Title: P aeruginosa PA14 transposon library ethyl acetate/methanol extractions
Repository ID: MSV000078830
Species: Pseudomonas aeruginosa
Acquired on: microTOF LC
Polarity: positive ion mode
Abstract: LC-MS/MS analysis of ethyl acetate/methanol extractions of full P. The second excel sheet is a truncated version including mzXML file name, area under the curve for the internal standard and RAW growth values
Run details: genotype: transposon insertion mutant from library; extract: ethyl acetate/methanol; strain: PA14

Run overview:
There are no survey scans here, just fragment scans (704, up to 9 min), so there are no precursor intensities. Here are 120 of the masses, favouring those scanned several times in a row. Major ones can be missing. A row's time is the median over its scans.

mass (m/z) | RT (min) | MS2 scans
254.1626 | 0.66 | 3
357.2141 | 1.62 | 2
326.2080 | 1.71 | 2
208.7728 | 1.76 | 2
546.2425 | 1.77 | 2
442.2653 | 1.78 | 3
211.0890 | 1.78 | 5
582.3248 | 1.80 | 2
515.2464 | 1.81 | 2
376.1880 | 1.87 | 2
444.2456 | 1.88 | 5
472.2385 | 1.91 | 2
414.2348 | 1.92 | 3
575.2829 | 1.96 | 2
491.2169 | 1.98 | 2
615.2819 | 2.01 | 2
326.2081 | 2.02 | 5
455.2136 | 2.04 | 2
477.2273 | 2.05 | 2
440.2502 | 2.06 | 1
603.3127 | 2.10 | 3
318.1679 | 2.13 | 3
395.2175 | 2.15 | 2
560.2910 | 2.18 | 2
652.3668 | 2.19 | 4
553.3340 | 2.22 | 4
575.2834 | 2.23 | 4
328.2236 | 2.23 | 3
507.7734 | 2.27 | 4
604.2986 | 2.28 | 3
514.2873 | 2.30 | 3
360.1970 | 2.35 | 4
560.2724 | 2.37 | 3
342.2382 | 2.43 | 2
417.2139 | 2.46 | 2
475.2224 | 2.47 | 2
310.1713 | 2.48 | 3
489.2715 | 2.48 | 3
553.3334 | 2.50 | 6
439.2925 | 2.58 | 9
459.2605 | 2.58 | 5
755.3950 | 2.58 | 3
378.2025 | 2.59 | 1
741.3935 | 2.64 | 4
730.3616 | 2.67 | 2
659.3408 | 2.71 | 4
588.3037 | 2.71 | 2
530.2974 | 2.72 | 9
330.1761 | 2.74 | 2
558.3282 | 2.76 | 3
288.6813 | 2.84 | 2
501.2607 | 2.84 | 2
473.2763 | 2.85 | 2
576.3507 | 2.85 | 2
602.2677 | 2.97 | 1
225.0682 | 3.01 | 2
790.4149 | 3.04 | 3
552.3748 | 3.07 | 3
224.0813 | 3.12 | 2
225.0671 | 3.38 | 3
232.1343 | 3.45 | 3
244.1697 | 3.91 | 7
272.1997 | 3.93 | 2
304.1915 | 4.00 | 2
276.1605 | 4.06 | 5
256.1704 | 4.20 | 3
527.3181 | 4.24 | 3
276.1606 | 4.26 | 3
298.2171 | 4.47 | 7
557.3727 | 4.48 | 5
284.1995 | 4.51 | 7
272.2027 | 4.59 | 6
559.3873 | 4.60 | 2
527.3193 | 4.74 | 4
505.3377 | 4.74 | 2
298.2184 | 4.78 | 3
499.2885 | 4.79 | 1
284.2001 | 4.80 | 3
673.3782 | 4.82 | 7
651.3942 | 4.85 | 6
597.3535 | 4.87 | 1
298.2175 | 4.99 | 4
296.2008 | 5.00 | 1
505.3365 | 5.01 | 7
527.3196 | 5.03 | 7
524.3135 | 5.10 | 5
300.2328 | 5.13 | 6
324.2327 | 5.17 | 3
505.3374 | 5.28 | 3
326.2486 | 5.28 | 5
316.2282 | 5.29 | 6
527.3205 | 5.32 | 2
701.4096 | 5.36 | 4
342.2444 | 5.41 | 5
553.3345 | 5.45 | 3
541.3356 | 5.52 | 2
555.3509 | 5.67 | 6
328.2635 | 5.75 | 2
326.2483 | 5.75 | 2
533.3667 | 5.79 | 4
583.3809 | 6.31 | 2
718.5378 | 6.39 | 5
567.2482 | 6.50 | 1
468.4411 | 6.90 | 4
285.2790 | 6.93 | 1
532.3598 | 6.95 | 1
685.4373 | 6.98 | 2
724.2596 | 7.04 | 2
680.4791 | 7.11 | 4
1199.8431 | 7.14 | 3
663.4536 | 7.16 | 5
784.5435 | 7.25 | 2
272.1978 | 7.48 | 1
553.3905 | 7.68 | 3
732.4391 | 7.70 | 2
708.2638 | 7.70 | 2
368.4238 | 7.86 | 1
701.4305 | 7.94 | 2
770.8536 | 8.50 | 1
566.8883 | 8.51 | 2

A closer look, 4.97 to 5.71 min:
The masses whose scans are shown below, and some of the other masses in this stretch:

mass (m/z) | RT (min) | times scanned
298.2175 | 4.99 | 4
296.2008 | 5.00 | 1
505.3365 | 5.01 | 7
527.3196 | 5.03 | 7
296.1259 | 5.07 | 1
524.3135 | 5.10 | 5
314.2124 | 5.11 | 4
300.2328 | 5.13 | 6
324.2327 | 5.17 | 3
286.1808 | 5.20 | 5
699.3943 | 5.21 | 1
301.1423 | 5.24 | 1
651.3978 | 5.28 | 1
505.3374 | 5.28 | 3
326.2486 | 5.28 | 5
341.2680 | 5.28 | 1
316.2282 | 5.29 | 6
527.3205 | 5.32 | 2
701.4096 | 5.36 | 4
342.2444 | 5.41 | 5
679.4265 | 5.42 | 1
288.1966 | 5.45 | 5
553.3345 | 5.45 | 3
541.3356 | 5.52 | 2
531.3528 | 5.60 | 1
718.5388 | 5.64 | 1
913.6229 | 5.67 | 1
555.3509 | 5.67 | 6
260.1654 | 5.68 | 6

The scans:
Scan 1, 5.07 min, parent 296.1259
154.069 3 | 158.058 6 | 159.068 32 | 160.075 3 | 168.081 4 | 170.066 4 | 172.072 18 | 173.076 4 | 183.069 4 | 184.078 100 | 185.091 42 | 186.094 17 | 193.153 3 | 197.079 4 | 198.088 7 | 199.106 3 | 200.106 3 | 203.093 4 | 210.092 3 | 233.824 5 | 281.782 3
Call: Reads as calcium adduct ion (CaC14H24O4+). (p = 0.65)

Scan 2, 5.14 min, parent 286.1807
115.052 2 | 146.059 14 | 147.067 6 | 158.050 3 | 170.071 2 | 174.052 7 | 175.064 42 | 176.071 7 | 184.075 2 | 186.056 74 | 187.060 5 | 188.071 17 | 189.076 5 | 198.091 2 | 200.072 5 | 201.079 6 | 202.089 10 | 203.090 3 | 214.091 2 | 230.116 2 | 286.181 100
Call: Reads as calcium adduct ion (CaC15H29NNa+). (p = 0.79)

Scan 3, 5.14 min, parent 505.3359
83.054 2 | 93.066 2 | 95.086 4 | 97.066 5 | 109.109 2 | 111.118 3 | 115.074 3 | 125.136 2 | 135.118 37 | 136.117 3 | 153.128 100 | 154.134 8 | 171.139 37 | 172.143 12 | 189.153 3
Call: Likely Rha-C10-C10, CCCCCCCC(CC(=O)O)OC(=O)CC(CCCCCCC)OC1OC(C)C(O)C(O)C1O or a close isomer (C26H48O9, [M+H]+). (p = 0.79). Class: Fatty Acyls.
Assigned peaks:
97.066 C6H9O+
135.118 C10H15+
153.128 C10H17O+
171.139 C10H19O2+

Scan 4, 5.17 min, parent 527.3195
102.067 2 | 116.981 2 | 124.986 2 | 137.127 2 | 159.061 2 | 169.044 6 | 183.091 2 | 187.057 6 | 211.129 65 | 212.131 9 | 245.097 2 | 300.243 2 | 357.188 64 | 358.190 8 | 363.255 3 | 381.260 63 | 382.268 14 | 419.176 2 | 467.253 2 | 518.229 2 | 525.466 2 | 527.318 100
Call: Comes out with scan 3, and together they fit one molecule, C26H48O9, as [M+H]+ there and [M+Na]+ here. Likely Rha-C10-C10, CCCCCCCC(CC(=O)O)OC(=O)CC(CCCCCCC)OC1OC(C)C(O)C(O)C1O or a close isomer (C26H48O9, [M+Na]+). (p = 0.80).
Assigned peaks:
187.057 C6H12NaO5+
211.129 C10H20NaO3+
381.260 C20H38NaO5+
527.318 C26H48NaO9+ precursor

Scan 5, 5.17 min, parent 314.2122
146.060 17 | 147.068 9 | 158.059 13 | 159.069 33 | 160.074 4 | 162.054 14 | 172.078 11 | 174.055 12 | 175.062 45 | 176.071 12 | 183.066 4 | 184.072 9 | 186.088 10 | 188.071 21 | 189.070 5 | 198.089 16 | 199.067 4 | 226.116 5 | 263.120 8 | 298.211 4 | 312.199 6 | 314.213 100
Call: Ion C20H28NO2+, likely [M+H]+ of C20H27NO2; structure open. (p = 0.89). Class: Quinolines and derivatives.
Assigned peaks:
146.060 C9H8NO+
158.059 C10H8NO+
162.054 C9H8NO2+
172.078 C11H10NO+
174.055 C10H8NO2+
176.071 C10H10NO2+
188.071 C11H10NO2+
198.089 C13H12NO+
314.213 C20H28NO2+ precursor
Chance of each structure for C20H27NO2 [M+H]+:
0.21 1-hydroxy-2-[(Z)-undec-4-enyl]quinolin-4-one, CCCCCCC=CCCCc1cc(=O)c2ccccc2n1O
0.03 CCCCCCC=CCCCc1[nH]c2ccccc2c(=O)c1O (in silico)
0.76 not listed

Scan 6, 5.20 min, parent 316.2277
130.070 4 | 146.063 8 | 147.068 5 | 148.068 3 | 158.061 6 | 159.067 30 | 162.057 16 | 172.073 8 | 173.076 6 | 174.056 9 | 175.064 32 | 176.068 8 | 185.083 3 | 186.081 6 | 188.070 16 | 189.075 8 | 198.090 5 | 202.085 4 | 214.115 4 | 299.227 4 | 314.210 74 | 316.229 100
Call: Ion C20H30NO2+, likely [M+H]+ of C20H29NO2; structure open.

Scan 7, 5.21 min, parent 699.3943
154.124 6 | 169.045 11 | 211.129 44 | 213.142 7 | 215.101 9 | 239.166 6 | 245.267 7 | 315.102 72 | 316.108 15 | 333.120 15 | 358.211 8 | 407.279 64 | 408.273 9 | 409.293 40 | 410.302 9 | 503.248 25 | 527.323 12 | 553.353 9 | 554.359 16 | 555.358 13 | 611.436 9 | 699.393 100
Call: Ion C34H60NaO13+, likely [M+Na]+ of C34H60O13; structure open. A better scan would help confirm this. (p = 0.82).
Assigned peaks:
211.129 C10H20NaO3+
239.166 C14H23O3+
333.120 C14H21O9+
555.358 C30H51O9+
Chance of each structure for C34H60O13 [M+Na]+:
0.10 CCCCCCCC=CC(CC(=O)O)OC(=O)CC(CCCCCCC)OC1OC(C)C(O)C(O)C1OC1OC(C)C(O)C(O)C1O (in silico)
0.90 not listed

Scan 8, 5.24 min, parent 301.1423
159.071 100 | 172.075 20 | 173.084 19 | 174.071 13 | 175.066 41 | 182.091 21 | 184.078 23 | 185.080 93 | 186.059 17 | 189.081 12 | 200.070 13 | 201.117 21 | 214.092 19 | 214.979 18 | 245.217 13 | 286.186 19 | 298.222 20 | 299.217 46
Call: Ion formula C16H22NaO4+; adduct and structure open. This ion alone may not settle the call.

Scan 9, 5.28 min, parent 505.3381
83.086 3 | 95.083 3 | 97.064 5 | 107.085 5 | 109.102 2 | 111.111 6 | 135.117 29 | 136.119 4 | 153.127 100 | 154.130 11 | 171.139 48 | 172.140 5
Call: Likely Rha-C10-C10, CCCCCCCC(CC(=O)O)OC(=O)CC(CCCCCCC)OC1OC(C)C(O)C(O)C1O or a close isomer (C26H48O9, [M+H]+). (p = 0.79).
Assigned peaks:
97.064 C6H9O+
107.085 C8H11+
135.117 C10H15+
153.127 C10H17O+
171.139 C10H19O2+

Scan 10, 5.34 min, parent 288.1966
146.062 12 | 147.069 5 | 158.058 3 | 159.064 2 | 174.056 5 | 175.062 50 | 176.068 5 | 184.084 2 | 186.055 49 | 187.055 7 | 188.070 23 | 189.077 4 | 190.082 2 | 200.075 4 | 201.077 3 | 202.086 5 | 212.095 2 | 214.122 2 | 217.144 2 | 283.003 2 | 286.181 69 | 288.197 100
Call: Ion formula C18H26NO2+; adduct and structure open.

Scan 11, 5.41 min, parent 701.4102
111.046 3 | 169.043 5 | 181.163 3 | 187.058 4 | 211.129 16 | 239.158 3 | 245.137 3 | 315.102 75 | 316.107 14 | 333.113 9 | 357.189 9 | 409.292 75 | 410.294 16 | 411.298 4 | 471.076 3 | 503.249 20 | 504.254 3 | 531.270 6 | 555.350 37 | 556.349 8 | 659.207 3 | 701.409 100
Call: Tentatively CCCCCCCCCC(CC(=O)O)OC(=O)CC(CCCCCCC)OC1OC(C)C(O)C(O)C1OC1OC(C)C(O)C(O)C1O or a related isomer (C34H62O13, [M+Na]+). (p = 0.52).
Assigned peaks:
211.129 C10H20NaO3+
555.350 C28H52NaO9+
701.409 C34H62NaO13+ precursor
Chance of each structure for C34H62O13 [M+Na]+:
0.38 CCCCCCCCCC(CC(=O)O)OC(=O)CC(CCCCCCC)OC1OC(C)C(O)C(O)C1OC1OC(C)C(O)C(O)C1O
0.62 not listed

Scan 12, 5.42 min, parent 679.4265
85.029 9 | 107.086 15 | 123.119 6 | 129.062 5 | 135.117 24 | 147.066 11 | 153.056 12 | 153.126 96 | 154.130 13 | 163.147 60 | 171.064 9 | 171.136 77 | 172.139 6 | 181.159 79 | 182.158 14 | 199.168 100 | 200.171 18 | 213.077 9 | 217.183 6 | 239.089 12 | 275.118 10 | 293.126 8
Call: Appears at about the same time as scan 11, and together they fit one molecule, C34H62O13, as [M+Na]+ there and [M+H]+ here. From this scan alone: Tentatively CCCCCCCCCC(CC(=O)OC(CCCCCCC)CC(=O)O)OC1OC(C)C(O)C(O)C1OC1OC(C)C(O)C(O)C1O or a related isomer (C34H62O13, [M+H]+). (p = 0.52).
Assigned peaks:
85.029 C4H5O2+
107.086 C8H11+
123.119 C9H15+
135.117 C10H15+
147.066 C6H11O4+
153.056 C8H9O3+
153.126 C10H17O+
163.147 C12H19+
171.064 C8H11O4+
171.136 C10H19O2+
181.159 C12H21O+
199.168 C12H23O2+
213.077 C10H13O5+
239.089 C12H15O5+
293.126 C12H21O8+
Chance of each structure for C34H62O13 [M+H]+:
0.17 CCCCCCCCCC(CC(=O)OC(CCCCCCC)CC(=O)O)OC1OC(C)C(O)C(O)C1OC1OC(C)C(O)C(O)C1O
0.14 CCCCCCCCCC(CC(=O)O)OC(=O)CC(CCCCCCC)OC1OC(C)C(O)C(O)C1OC1OC(C)C(O)C(O)C1O
0.69 not listed

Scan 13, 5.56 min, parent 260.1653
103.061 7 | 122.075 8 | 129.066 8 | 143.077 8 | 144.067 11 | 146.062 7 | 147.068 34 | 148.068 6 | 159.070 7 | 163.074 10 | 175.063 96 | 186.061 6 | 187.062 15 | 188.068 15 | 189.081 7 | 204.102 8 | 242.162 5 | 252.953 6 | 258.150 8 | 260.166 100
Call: [M+H]+ of C16H21NO2; best candidate, uncertain: 2-heptyl-3-hydroxy-4(1H)-Quinolone, CCCCCCCc1nc2ccccc2c(O)c1O. (p = 0.59).
Assigned peaks:
146.062 C9H8NO+
163.074 C10H11O2+
204.102 C12H14NO2+
260.166 C16H22NO2+ precursor
Chance of each structure for C16H21NO2 [M+H]+:
0.59 2-heptyl-3-hydroxy-4(1H)-Quinolone, CCCCCCCc1nc2ccccc2c(O)c1O
0.05 2-heptan-2-yl-3-hydroxy-1H-quinolin-4-one, CCCCCC(C)c1[nH]c2ccccc2c(=O)c1O
0.36 not listed

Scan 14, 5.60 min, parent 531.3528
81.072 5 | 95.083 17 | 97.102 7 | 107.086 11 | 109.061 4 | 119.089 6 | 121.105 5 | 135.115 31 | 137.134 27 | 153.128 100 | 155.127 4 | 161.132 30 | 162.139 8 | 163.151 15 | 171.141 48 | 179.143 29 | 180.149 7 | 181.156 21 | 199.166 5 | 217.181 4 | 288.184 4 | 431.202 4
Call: Ion C28H51O9+, likely [M+H]+ of C28H50O9; structure open. (p = 0.92). Class: Fatty Acyls.
Assigned peaks:
97.102 C7H13+
107.086 C8H11+
137.134 C10H17+
153.128 C10H17O+
161.132 C12H17+
179.143 C12H19O+

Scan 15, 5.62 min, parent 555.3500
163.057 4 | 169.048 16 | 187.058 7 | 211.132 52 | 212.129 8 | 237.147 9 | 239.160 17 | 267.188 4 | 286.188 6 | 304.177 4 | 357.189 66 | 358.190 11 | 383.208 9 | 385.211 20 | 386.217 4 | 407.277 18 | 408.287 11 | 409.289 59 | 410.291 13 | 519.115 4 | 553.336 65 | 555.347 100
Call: Ion C28H52NaO9+, likely [M+Na]+ of C28H52O9; structure open. A better scan would help confirm this. (p = 0.76).
Assigned peaks:
187.058 C6H12NaO5+
239.160 C12H24NaO3+
383.208 C18H32NaO7+
407.277 C22H40NaO5+
409.289 C22H42NaO5+
555.347 C28H52NaO9+ precursor
Chance of each structure for C28H52O9 [M+Na]+:
0.30 CCCCCCCCCC(CC(=O)O)OC(=O)CC(CCCCCCC)OC1OC(C)C(O)C(O)C1O
0.10 CCCCCCCCCC(CC(=O)OC(CCCCCCC)CC(=O)O)OC1OC(C)C(O)C(O)C1O
0.60 not listed

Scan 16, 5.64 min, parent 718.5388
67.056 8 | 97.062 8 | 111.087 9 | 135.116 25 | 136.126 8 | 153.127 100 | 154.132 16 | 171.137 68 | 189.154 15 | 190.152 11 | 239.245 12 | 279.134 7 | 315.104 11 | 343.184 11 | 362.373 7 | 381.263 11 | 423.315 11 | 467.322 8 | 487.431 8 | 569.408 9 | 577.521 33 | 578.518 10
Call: Tentatively the lipid PE 34:1 (C39H76NO8P, [M+H]+). (p = 0.68).
Assigned peaks:
135.116 C10H15+
153.127 C10H17O+
171.137 C10H19O2+
279.134 C12H24O5P+
381.263 C22H37O5+
423.315 C25H43O5+
577.521 C37H69O4+
578.518 C36H68NO4+

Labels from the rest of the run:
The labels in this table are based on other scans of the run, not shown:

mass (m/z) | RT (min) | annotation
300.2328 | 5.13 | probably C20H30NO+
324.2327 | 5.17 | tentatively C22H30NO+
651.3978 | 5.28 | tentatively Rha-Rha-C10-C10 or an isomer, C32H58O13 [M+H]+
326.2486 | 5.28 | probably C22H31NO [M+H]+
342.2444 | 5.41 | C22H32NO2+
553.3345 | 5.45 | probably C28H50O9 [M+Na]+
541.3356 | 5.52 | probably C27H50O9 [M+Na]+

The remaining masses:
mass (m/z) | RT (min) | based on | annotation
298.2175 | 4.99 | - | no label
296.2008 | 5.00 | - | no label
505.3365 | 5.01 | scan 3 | likely Rha-C10-C10 or an isomer, C26H48O9 [M+H]+
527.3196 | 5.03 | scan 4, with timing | probably [M+Na]+ of the molecule that gives 505.3365 (likely Rha-C10-C10 or an isomer)
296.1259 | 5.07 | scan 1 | probably a calcium adduct ion
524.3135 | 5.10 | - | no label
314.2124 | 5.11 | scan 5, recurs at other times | probably C20H27NO2 [M+H]+ (perhaps background, or a peak's tail)
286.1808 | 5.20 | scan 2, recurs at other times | probably a calcium adduct ion (perhaps background, or a peak's tail)
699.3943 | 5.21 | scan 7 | probably C34H60O13 [M+Na]+
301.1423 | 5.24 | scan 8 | probably C16H22NaO4+
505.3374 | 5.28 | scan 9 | likely Rha-C10-C10 or an isomer, C26H48O9 [M+H]+
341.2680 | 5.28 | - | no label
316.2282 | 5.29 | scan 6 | probably C20H29NO2 [M+H]+
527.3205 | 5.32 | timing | probably [M+Na]+ of the molecule that gives 505.3374 (likely Rha-C10-C10 or an isomer)
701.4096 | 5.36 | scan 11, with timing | tentatively CCCCCCCCCC(CC(=O)O)OC(=O)CC(CCCCCCC)OC1OC(C)C(O)C(O)C1OC1OC(C)C(O)C(O)C1O or an isomer, C34H62O13 [M+Na]+, though it may just be [M+Na]+ of the molecule that gives 679.4265 (C34H62O13)
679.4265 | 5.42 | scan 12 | tentatively CCCCCCCCCC(CC(=O)OC(CCCCCCC)CC(=O)O)OC1OC(C)C(O)C(O)C1OC1OC(C)C(O)C(O)C1O or an isomer, C34H62O13 [M+H]+
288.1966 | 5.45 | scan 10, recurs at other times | probably C18H26NO2+ (perhaps background, or a peak's tail)
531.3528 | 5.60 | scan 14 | probably C28H50O9 [M+H]+
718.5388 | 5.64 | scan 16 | tentatively PE 34:1, C39H76NO8P [M+H]+
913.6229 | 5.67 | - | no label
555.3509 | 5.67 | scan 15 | probably C28H52O9 [M+Na]+
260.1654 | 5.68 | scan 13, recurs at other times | tentatively 2-heptyl-3-hydroxy-4(1H)-Quinolone, C16H21NO2 [M+H]+ (perhaps background, or a peak's tail)

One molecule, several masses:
- At 5.01 min, 2 masses probably come from one molecule, likely Rha-C10-C10 or an isomer (C26H48O9): 505.3365 [M+H]+ and 527.3196 [M+Na]+.
- At 5.28 min, 2 masses probably come from one molecule, likely Rha-C10-C10 or an isomer (C26H48O9): 505.3374 [M+H]+ and 527.3205 [M+Na]+.